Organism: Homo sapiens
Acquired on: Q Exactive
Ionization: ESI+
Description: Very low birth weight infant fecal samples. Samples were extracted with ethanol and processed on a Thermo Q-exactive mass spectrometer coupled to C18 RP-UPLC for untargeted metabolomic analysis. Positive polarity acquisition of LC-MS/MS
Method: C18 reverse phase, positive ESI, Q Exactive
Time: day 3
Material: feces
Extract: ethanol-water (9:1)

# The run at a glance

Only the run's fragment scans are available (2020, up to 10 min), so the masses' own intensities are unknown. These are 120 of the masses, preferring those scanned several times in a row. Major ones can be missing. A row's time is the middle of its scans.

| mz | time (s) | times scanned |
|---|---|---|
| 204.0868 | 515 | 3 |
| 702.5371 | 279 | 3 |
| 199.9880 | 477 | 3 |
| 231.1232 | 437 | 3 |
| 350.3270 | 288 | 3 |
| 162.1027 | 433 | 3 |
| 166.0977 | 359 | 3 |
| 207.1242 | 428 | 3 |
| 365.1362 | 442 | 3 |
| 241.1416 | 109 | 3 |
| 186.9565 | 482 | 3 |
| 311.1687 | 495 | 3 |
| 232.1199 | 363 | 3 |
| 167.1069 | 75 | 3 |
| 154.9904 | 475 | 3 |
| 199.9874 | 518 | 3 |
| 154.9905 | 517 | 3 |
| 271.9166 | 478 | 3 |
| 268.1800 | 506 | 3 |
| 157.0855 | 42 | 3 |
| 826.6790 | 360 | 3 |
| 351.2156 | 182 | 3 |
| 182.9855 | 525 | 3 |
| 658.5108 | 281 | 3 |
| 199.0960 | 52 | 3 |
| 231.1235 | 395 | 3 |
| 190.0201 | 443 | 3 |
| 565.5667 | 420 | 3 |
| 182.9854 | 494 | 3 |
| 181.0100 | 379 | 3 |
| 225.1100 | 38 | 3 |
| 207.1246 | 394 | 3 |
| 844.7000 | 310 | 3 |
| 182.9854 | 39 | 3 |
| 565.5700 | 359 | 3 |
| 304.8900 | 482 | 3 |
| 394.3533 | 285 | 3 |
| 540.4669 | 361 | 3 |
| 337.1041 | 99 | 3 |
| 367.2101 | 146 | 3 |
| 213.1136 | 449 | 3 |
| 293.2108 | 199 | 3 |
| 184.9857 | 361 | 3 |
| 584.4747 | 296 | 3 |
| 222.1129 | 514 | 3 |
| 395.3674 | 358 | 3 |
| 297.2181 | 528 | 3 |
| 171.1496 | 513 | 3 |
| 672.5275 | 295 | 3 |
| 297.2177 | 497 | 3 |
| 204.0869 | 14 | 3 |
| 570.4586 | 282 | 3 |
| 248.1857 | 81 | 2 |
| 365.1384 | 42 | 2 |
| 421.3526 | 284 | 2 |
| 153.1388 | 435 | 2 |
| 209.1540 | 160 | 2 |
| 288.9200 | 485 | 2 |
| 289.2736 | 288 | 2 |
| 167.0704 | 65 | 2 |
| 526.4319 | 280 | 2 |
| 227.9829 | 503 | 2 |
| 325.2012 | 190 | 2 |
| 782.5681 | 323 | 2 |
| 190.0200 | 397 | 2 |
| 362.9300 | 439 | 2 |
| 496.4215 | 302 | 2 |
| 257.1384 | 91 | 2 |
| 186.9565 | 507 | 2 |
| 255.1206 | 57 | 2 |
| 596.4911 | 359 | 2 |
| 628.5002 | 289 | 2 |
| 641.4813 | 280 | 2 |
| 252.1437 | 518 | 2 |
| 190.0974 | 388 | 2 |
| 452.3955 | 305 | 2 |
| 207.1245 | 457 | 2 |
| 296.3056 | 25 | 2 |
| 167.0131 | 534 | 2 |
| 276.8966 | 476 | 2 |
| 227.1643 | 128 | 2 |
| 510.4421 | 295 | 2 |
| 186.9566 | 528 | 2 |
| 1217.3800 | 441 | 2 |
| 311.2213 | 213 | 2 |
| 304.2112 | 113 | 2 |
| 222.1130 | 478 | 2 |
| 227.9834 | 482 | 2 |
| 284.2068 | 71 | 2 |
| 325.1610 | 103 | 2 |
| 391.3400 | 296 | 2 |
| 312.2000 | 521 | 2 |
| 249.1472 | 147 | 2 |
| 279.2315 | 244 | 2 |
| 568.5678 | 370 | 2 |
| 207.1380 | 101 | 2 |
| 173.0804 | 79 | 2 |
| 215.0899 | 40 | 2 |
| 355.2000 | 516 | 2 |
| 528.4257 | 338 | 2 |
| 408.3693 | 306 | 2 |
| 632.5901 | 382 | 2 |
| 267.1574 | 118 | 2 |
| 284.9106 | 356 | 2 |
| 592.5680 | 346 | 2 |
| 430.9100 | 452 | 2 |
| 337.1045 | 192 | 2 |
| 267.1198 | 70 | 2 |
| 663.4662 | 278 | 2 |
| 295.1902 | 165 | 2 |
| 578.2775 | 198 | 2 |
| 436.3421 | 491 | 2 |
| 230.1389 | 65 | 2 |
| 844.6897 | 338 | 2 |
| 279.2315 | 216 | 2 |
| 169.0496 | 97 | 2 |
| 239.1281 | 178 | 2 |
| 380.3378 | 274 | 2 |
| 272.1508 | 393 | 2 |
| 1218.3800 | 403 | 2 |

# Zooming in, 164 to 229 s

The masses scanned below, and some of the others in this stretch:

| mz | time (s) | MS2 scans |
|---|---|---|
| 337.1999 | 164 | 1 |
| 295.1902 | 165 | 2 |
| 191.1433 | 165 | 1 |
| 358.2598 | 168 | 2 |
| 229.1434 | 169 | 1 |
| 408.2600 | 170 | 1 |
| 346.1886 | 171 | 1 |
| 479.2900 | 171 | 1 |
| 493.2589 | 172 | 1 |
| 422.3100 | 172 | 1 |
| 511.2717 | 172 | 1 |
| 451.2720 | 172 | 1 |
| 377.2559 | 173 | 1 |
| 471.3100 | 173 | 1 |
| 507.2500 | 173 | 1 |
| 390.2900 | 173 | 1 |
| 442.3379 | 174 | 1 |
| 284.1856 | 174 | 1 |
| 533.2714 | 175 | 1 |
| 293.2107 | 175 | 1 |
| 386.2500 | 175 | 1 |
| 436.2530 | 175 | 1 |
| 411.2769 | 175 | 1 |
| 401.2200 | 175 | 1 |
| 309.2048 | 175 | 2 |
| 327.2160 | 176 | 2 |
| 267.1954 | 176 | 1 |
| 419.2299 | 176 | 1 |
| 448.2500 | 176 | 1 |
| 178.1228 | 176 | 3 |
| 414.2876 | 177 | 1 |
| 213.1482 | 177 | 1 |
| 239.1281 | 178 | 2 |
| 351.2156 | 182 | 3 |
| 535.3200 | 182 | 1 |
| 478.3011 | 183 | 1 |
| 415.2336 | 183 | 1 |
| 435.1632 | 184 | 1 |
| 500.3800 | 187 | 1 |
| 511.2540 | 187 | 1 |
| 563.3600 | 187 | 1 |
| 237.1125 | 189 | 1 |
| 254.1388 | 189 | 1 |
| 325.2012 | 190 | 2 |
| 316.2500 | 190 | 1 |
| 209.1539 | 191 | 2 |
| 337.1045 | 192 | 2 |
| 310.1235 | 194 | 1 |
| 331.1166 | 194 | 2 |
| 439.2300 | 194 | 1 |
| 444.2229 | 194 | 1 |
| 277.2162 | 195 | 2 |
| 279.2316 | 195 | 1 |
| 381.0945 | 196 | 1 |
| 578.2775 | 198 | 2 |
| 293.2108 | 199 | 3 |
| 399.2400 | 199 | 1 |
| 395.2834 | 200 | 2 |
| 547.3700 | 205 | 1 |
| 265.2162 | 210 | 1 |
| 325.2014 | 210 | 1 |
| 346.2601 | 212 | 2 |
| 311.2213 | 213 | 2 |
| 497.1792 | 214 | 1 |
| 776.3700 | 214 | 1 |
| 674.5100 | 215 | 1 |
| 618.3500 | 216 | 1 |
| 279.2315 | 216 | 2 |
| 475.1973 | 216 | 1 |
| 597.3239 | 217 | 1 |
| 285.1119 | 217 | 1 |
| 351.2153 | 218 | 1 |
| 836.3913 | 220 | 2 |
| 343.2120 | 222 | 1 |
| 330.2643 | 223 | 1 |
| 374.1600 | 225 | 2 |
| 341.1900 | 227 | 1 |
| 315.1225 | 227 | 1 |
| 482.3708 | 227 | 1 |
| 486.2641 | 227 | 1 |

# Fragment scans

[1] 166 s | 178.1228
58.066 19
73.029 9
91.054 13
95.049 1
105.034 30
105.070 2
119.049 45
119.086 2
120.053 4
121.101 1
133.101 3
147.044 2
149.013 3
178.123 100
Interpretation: Composition C11H16NO+; not identified further.
Chance of each structure for C11H16NO [M]+: (2-formylphenyl)methyl-trimethylazanium, C[N+](C)(C)Cc1ccccc1C=O (16%) | trimethyl(phenacyl)azanium, C[N+](C)(C)CC(=O)c1ccccc1 (9%) | (3-formylphenyl)methyl-trimethylazanium, C[N+](C)(C)Cc1cccc(C=O)c1 (6%) | none of these (69%)
Annotated peaks: 58.066 = C3H8N+ | 91.054 = C7H7+ | 105.034 = C7H5O+ | 119.049 = C8H7O+ | 119.086 = C9H11+ | 133.101 = C10H13+ | 178.123 = C11H16NO+ (precursor)

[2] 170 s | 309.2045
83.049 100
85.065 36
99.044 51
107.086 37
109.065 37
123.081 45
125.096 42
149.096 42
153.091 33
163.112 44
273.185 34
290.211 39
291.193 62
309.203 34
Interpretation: Composition C18H29O4+; not identified further. A better scan would help confirm this.
Annotated peaks: 83.049 = C5H7O+ | 85.065 = C5H9O+ | 99.044 = C5H7O2+ | 107.086 = C8H11+ | 109.065 = C7H9O+ | 123.081 = C8H11O+ | 125.096 = C8H13O+ | 149.096 = C10H13O+ | 153.091 = C9H13O2+ | 163.112 = C11H15O+ | 273.185 = C18H25O2+ | 309.203 = C18H29O4+ (precursor)

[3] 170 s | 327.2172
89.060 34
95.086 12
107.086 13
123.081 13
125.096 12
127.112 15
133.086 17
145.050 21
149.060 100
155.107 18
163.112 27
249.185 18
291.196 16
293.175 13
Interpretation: Composition C18H31O5+; not identified further.
Annotated peaks: 95.086 = C7H11+ | 107.086 = C8H11+ | 123.081 = C8H11O+ | 125.096 = C8H13O+ | 127.112 = C8H15O+ | 145.050 = C6H9O4+ | 149.060 = C9H9O2+ | 155.107 = C9H15O2+ | 163.112 = C11H15O+ | 249.185 = C16H25O2+ | 291.196 = C18H27O3+ | 293.175 = C17H25O4+

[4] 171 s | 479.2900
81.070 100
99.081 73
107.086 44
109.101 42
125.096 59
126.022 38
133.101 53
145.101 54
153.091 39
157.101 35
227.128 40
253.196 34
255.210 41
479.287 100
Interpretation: Small ions: 157.101 C12H13+, 145.101 C11H13+, 133.101 C10H13+, 109.101 C8H13+, 107.086 C8H11+, 81.070 C6H9+. Candidate ion formulas, none certain: C29H39N2O4+ 0.34. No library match.

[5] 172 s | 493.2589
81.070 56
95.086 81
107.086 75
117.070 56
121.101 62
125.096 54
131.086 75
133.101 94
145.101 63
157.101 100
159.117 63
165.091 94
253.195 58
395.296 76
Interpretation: Formula only (level 4): C25H42O7, [M+K]+.
Annotated peaks: 81.070 = C6H9+ | 95.086 = C7H11+ | 107.086 = C8H11+ | 117.070 = C9H9+ | 121.101 = C9H13+ | 125.096 = C8H13O+ | 131.086 = C10H11+ | 133.101 = C10H13+ | 145.101 = C11H13+ | 157.101 = C12H13+ | 159.117 = C12H15+ | 165.091 = C10H13O2+ | 253.195 = C19H25+

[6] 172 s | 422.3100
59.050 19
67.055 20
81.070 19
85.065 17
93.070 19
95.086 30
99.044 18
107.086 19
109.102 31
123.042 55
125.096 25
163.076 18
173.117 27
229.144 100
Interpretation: A weak lead: MG 18:1;O3, C21H40O7, [M+NH4]+. A better scan would help confirm this.
Annotated peaks: 59.050 = C3H7O+ | 67.055 = C5H7+ | 81.070 = C6H9+ | 85.065 = C5H9O+ | 93.070 = C7H9+ | 95.086 = C7H11+ | 99.044 = C5H7O2+ | 107.086 = C8H11+ | 109.102 = C8H13+ | 125.096 = C8H13O+ | 163.076 = C10H11O2+ | 173.117 = C9H17O3+ | 229.144 = C12H21O4+

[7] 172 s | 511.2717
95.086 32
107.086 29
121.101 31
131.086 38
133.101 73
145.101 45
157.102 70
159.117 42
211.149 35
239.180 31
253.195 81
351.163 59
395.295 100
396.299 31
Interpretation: Likely formula C27H42O7S ([M+H]+, ion C27H43O7S+). Class: Steroids and steroid derivatives.
Annotated peaks: 95.086 = C7H11+ | 107.086 = C8H11+ | 121.101 = C9H13+ | 131.086 = C10H11+ | 133.101 = C10H13+ | 145.101 = C11H13+ | 157.102 = C12H13+ | 159.117 = C12H15+ | 211.149 = C16H19+ | 239.180 = C18H23+ | 253.195 = C19H25+ | 351.163 = C19H27O4S+

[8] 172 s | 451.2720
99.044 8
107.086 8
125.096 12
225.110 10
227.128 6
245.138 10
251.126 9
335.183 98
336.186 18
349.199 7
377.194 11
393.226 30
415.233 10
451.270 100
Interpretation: Small ions: 107.086 C8H11+. Formula: undetermined. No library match.

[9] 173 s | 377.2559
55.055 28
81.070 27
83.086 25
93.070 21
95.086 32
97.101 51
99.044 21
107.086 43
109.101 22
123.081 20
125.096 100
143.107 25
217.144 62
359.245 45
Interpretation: Best ion formula, uncertain: C19H37O7+. A better scan would help confirm this.
Annotated peaks: 55.055 = C4H7+ | 81.070 = C6H9+ | 83.086 = C6H11+ | 93.070 = C7H9+ | 95.086 = C7H11+ | 97.101 = C7H13+ | 99.044 = C5H7O2+ | 107.086 = C8H11+ | 109.101 = C8H13+ | 123.081 = C8H11O+ | 125.096 = C8H13O+ | 143.107 = C8H15O2+ | 217.144 = C11H21O4+ | 359.245 = C19H35O6+

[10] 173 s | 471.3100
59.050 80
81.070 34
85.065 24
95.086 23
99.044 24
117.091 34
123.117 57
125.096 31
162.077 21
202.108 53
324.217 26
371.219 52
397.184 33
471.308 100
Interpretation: Best ion formula, uncertain: C24H43N2O7+. A better scan would help confirm this.
Annotated peaks: 59.050 = C3H7O+ | 81.070 = C6H9+ | 85.065 = C5H9O+ | 95.086 = C7H11+ | 99.044 = C5H7O2+ | 117.091 = C6H13O2+ | 123.117 = C9H15+ | 125.096 = C8H13O+ | 162.077 = C6H12NO4+ | 202.108 = C9H16NO4+ | 324.217 = C18H30NO4+ | 371.219 = C18H31N2O6+ | 471.308 = C24H43N2O7+ (precursor)

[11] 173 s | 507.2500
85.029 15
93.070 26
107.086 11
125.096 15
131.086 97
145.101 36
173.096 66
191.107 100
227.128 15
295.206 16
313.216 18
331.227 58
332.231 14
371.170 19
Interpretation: Small ions: 145.101 C11H13+, 131.086 C10H11+, 107.086 C8H11+, 93.070 C7H9+, 85.029 C4H5O2+. Candidate ion formulas, none certain: C29H35N2O6+ 0.10. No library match.

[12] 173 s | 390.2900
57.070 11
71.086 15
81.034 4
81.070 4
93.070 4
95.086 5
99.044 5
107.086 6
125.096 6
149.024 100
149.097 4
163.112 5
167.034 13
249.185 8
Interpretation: Small ions: 107.086 C8H11+, 95.086 C7H11+, 71.086 C5H11+, 57.070 C4H9+. Formula: undetermined. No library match.

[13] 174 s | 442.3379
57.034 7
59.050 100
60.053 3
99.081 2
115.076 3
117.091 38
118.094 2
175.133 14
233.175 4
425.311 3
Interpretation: [M+NH4]+ of C21H44O8, probably PPG (7), CC(O)COC(C)COC(C)COC(C)COC(C)COC(C)COC(C)CO. Class: Organooxygen compounds.
Chance of each structure for C21H44O8 [M+NH4]+: PPG (7), CC(O)COC(C)COC(C)COC(C)COC(C)COC(C)COC(C)CO (86%) | CC(O)COCC(C)OCC(C)OCC(C)OCC(C)OCC(C)OCC(C)O (3%) | none of these (11%)
Annotated peaks: 57.034 = C3H5O+ | 59.050 = C3H7O+ | 117.091 = C6H13O2+ | 175.133 = C9H19O3+ | 233.175 = C12H25O4+

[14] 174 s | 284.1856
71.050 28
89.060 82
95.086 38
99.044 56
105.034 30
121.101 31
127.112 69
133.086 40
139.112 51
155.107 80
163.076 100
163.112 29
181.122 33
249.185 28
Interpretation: Likely formula C15H22O4 ([M+NH4]+, ion C15H26NO4+).
Annotated peaks: 71.050 = C4H7O+ | 95.086 = C7H11+ | 99.044 = C5H7O2+ | 105.034 = C7H5O+ | 121.101 = C9H13+ | 127.112 = C8H15O+ | 139.112 = C9H15O+ | 155.107 = C9H15O2+ | 163.112 = C11H15O+ | 181.122 = C11H17O2+

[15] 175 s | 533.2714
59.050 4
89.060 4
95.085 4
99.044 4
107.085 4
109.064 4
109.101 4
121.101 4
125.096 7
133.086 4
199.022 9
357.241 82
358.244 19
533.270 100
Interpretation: Best ion formula, uncertain: C27H42NaO9+.
Annotated peaks: 59.050 = C3H7O+ | 89.060 = C4H9O2+ | 95.085 = C7H11+ | 99.044 = C5H7O2+ | 107.085 = C8H11+ | 109.064 = C7H9O+ | 109.101 = C8H13+ | 121.101 = C9H13+ | 125.096 = C8H13O+ | 133.086 = C6H13O3+ | 199.022 = C6H8NaO6+ | 357.241 = C21H34NaO3+ | 533.270 = C27H42NaO9+ (precursor)

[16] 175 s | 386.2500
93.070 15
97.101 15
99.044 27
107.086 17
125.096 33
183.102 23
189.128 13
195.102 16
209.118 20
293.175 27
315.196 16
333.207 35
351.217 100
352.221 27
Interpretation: Small ions: 107.086 C8H11+, 97.101 C7H13+, 93.070 C7H9+. Formula: undetermined. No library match.

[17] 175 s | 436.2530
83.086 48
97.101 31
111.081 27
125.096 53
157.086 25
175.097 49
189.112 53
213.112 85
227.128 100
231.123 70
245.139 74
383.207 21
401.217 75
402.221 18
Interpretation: Best ion formula, uncertain: C20H38NO9+.
Annotated peaks: 83.086 = C6H11+ | 97.101 = C7H13+ | 111.081 = C7H11O+ | 125.096 = C8H13O+ | 157.086 = C8H13O3+ | 175.097 = C8H15O4+ | 189.112 = C9H17O4+ | 213.112 = C11H17O4+ | 227.128 = C12H19O4+ | 231.123 = C11H19O5+ | 245.139 = C12H21O5+ | 383.207 = C20H31O7+ | 401.217 = C20H33O8+

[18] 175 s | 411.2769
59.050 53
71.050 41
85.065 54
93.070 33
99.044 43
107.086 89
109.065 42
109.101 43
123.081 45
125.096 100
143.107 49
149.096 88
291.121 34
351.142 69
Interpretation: Best ion formula, uncertain: C23H39O6+.
Annotated peaks: 59.050 = C3H7O+ | 71.050 = C4H7O+ | 85.065 = C5H9O+ | 93.070 = C7H9+ | 99.044 = C5H7O2+ | 107.086 = C8H11+ | 109.065 = C7H9O+ | 109.101 = C8H13+ | 123.081 = C8H11O+ | 125.096 = C8H13O+ | 143.107 = C8H15O2+ | 149.096 = C10H13O+

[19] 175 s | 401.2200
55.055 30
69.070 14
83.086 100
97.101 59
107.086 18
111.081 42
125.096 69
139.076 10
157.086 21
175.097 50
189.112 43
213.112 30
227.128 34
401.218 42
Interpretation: Best ion formula, uncertain: C20H33O8+.
Annotated peaks: 55.055 = C4H7+ | 69.070 = C5H9+ | 83.086 = C6H11+ | 97.101 = C7H13+ | 107.086 = C8H11+ | 111.081 = C7H11O+ | 125.096 = C8H13O+ | 139.076 = C8H11O2+ | 157.086 = C8H13O3+ | 175.097 = C8H15O4+ | 189.112 = C9H17O4+ | 213.112 = C11H17O4+ | 227.128 = C12H19O4+ | 401.218 = C20H33O8+ (precursor)

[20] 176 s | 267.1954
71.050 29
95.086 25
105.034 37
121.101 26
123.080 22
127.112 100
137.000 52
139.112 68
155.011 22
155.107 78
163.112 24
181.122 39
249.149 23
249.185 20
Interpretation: Likely formula C16H26O3 ([M+H]+, ion C16H27O3+).
Annotated peaks: 71.050 = C4H7O+ | 95.086 = C7H11+ | 105.034 = C7H5O+ | 121.101 = C9H13+ | 123.080 = C8H11O+ | 127.112 = C8H15O+ | 139.112 = C9H15O+ | 155.107 = C9H15O2+ | 163.112 = C11H15O+ | 181.122 = C11H17O2+ | 249.185 = C16H25O2+

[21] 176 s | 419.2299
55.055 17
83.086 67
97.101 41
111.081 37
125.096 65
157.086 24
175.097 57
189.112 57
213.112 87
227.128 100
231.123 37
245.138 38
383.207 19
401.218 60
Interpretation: Best ion formula, uncertain: C20H35O9+.
Annotated peaks: 55.055 = C4H7+ | 83.086 = C6H11+ | 97.101 = C7H13+ | 111.081 = C7H11O+ | 125.096 = C8H13O+ | 157.086 = C8H13O3+ | 175.097 = C8H15O4+ | 189.112 = C9H17O4+ | 213.112 = C11H17O4+ | 227.128 = C12H19O4+ | 231.123 = C11H19O5+ | 245.138 = C12H21O5+ | 383.207 = C20H31O7+ | 401.218 = C20H33O8+

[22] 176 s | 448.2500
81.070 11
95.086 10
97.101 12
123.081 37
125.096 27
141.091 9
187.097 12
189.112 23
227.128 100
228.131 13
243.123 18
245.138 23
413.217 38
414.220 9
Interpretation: Small ions: 97.101 C7H13+, 95.086 C7H11+, 81.070 C6H9+. Formula: undetermined. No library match.

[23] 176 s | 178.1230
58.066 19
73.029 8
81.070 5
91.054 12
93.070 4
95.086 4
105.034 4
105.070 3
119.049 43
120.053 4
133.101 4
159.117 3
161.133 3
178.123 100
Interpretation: Composition C11H16NO+; not identified further.
Chance of each structure for C11H16NO [M]+: (2-formylphenyl)methyl-trimethylazanium, C[N+](C)(C)Cc1ccccc1C=O (16%) | trimethyl(phenacyl)azanium, C[N+](C)(C)CC(=O)c1ccccc1 (9%) | (3-formylphenyl)methyl-trimethylazanium, C[N+](C)(C)Cc1cccc(C=O)c1 (6%) | none of these (69%)
Annotated peaks: 58.066 = C3H8N+ | 81.070 = C6H9+ | 91.054 = C7H7+ | 93.070 = C7H9+ | 95.086 = C7H11+ | 105.034 = C7H5O+ | 105.070 = C8H9+ | 119.049 = C8H7O+ | 133.101 = C10H13+ | 178.123 = C11H16NO+ (precursor)

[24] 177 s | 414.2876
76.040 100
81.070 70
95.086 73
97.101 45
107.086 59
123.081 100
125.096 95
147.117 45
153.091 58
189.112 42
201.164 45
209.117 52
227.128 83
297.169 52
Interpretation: Small ions: 147.117 C11H15+, 107.086 C8H11+, 97.101 C7H13+, 95.086 C7H11+, 81.070 C6H9+, 76.040 C2H6NO2+. Candidate ion formulas, none certain: C22H40NO6+ 0.19. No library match.

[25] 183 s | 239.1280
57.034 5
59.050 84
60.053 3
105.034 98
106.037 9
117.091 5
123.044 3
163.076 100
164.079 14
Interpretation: Likely formula C13H18O4 ([M+H]+, ion C13H19O4+).
Chance of each structure for C13H18O4 [M+H]+: 2-[2-(2-methoxyethoxy)ethoxy]-1-phenylethanone, COCCOCCOCC(=O)c1ccccc1 (14%) | 1-(2-hydroxypropoxy)propan-2-yl benzoate, CC(O)COCC(C)OC(=O)c1ccccc1 (9%) | none of these (77%)
Annotated peaks: 57.034 = C3H5O+ | 59.050 = C3H7O+ | 105.034 = C7H5O+ | 117.091 = C6H13O2+ | 163.076 = C10H11O2+

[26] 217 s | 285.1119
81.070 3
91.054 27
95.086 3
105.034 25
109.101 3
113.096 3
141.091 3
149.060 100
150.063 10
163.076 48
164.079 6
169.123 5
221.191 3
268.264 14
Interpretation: Likely formula C17H16O4 ([M+H]+, ion C17H17O4+).
Chance of each structure for C17H16O4 [M+H]+: 2-(2-phenylacetyl)oxyethyl benzoate, O=C(Cc1ccccc1)OCCOC(=O)c1ccccc1 (49%) | none of these (51%)
Annotated peaks: 91.054 = C7H7+ | 105.034 = C7H5O+ | 149.060 = C9H9O2+ | 163.076 = C10H11O2+

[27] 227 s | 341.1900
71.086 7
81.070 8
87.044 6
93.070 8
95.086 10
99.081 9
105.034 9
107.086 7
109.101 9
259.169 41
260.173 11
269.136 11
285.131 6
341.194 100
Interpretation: Small ions: 109.101 C8H13+, 107.086 C8H11+, 95.086 C7H11+, 93.070 C7H9+, 87.044 C4H7O2+, 81.070 C6H9+, 71.086 C5H11+. Candidate ion formulas, none certain: C17H29N2O3S+ 0.18. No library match.

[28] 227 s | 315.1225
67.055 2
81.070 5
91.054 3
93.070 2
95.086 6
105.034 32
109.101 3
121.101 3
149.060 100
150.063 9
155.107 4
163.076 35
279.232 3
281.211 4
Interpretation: [M+H]+ of C18H18O5, probably Diethylene glycol dibenzoate, O=C(OCCOCCOC(=O)c1ccccc1)c1ccccc1.
Chance of each structure for C18H18O5 [M+H]+: Diethylene glycol dibenzoate, O=C(OCCOCCOC(=O)c1ccccc1)c1ccccc1 (80%) | none of these (20%)
Annotated peaks: 81.070 = C6H9+ | 95.086 = C7H11+ | 105.034 = C7H5O+ benzoyl | 149.060 = C9H9O2+ (*CCOC(=O)c1ccccc1) | 163.076 = C10H11O2+

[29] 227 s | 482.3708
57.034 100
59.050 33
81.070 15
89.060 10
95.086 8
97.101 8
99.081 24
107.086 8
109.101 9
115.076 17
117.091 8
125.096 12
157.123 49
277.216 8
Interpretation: Likely formula C24H48O8 ([M+NH4]+, ion C24H52NO8+).
Chance of each structure for C24H48O8 [M+NH4]+: C=CCOCC(C)OCC(C)OCC(C)OCC(C)OCC(C)OCC(C)OCC(C)O (in silico) (10%) | 1,5,9,13,17,21,25,29-octaoxacyclodotriacontane, C1COCCCOCCCOCCCOCCCOCCCOCCCOCCCOC1 (8%) | none of these (82%)
Annotated peaks: 57.034 = C3H5O+ | 59.050 = C3H7O+ | 81.070 = C6H9+ | 89.060 = C4H9O2+ | 95.086 = C7H11+ | 97.101 = C7H13+ | 99.081 = C6H11O+ | 107.086 = C8H11+ | 109.101 = C8H13+ | 115.076 = C6H11O2+ | 117.091 = C6H13O2+ | 125.096 = C8H13O+ | 157.123 = C9H17O2+

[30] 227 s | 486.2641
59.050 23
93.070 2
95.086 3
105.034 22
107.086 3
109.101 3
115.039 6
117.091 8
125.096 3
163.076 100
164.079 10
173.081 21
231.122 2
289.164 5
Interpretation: Small ions: 115.039 C5H7O3+, 59.050 C3H7O+. Candidate ion formulas, none certain: C23H40N3O6S+ 0.09. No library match.

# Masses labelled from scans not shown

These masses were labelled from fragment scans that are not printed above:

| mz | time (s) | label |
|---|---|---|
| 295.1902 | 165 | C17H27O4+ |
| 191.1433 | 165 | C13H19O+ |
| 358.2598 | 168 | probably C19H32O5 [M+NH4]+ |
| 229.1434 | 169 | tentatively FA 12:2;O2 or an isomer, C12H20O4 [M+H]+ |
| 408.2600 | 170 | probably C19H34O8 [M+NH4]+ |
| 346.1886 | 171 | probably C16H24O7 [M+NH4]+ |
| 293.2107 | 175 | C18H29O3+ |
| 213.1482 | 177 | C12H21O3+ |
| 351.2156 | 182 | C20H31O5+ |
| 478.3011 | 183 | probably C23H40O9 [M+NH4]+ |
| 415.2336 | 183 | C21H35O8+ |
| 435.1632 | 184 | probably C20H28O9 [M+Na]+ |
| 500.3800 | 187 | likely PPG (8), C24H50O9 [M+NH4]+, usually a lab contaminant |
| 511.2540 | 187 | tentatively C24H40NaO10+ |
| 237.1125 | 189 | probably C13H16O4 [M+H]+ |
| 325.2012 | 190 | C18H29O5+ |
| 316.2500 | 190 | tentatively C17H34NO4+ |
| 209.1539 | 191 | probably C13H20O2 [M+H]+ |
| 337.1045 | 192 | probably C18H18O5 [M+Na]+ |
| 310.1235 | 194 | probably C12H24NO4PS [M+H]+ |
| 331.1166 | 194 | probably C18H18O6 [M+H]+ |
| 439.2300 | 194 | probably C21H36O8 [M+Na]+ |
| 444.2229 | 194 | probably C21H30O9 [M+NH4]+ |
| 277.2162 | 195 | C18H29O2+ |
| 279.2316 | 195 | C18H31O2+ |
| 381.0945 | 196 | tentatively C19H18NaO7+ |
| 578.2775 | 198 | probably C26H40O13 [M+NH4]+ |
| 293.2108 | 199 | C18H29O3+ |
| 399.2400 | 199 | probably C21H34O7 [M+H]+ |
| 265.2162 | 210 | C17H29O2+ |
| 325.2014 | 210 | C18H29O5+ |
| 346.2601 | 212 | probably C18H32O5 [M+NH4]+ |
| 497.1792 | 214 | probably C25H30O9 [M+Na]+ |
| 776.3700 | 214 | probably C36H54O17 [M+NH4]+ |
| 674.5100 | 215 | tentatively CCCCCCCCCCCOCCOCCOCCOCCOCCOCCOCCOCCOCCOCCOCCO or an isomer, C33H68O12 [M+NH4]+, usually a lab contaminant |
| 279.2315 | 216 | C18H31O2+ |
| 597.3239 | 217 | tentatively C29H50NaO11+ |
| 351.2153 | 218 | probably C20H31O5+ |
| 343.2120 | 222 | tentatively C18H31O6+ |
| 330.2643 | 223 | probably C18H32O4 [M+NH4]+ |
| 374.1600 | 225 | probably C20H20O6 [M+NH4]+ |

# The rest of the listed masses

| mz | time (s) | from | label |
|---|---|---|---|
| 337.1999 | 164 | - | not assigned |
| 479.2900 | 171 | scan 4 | not assigned |
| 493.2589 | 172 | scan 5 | probably C25H42O7 [M+K]+ |
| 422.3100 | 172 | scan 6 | tentatively MG 18:1;O3, C21H40O7 [M+NH4]+ |
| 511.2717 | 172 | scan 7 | probably C27H42O7S [M+H]+ |
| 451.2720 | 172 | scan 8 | not assigned |
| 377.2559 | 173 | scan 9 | tentatively C19H37O7+ |
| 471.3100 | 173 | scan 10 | tentatively C24H43N2O7+ |
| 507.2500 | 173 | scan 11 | not assigned |
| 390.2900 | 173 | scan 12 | not assigned |
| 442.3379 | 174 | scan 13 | likely PPG (7), C21H44O8 [M+NH4]+, usually a lab contaminant |
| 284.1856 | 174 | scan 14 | probably C15H22O4 [M+NH4]+ |
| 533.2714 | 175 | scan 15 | tentatively C27H42NaO9+ |
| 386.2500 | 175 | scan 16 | not assigned |
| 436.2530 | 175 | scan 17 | tentatively C20H38NO9+ |
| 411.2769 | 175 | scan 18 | tentatively C23H39O6+ |
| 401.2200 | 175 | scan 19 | tentatively C20H33O8+ |
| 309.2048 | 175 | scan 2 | probably C18H29O4+ |
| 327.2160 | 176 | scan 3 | C18H31O5+ |
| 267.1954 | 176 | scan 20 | probably C16H26O3 [M+H]+ |
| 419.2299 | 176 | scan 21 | tentatively C20H35O9+ |
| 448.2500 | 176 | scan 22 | not assigned |
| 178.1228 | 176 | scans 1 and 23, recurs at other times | C11H16NO+ (perhaps background, or a peak's tail) |
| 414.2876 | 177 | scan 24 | not assigned |
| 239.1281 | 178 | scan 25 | probably C13H18O4 [M+H]+ |
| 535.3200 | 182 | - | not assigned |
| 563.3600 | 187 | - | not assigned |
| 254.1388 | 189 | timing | probably [M+NH4]+ of the molecule that gives 237.1125 (C13H16O4) |
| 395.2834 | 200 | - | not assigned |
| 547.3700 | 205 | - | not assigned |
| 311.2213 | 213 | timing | probably [M+H-H2O]+ of the molecule that gives 346.2601 (C18H32O5) |
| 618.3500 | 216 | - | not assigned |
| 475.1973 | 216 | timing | probably [M+H]+ of the molecule that gives 497.1792 (C25H30O9) |
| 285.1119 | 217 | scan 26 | probably C17H16O4 [M+H]+ |
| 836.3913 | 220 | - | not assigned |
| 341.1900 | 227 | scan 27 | not assigned |
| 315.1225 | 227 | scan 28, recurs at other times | likely Diethylene glycol dibenzoate, C18H18O5 [M+H]+, usually a lab contaminant (perhaps background, or a peak's tail) |
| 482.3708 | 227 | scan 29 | probably C24H48O8 [M+NH4]+ |
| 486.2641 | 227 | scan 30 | not assigned |

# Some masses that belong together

- At 189 s, 2 masses probably come from one molecule, C13H16O4: 237.1125 [M+H]+ and 254.1388 [M+NH4]+.
- At 212 s, 2 masses probably come from one molecule, C18H32O5: 346.2601 [M+NH4]+ and 311.2213 [M+H-H2O]+.
- At 214 s, 2 masses probably come from one molecule, C25H30O9: 497.1792 [M+Na]+ and 475.1973 [M+H]+.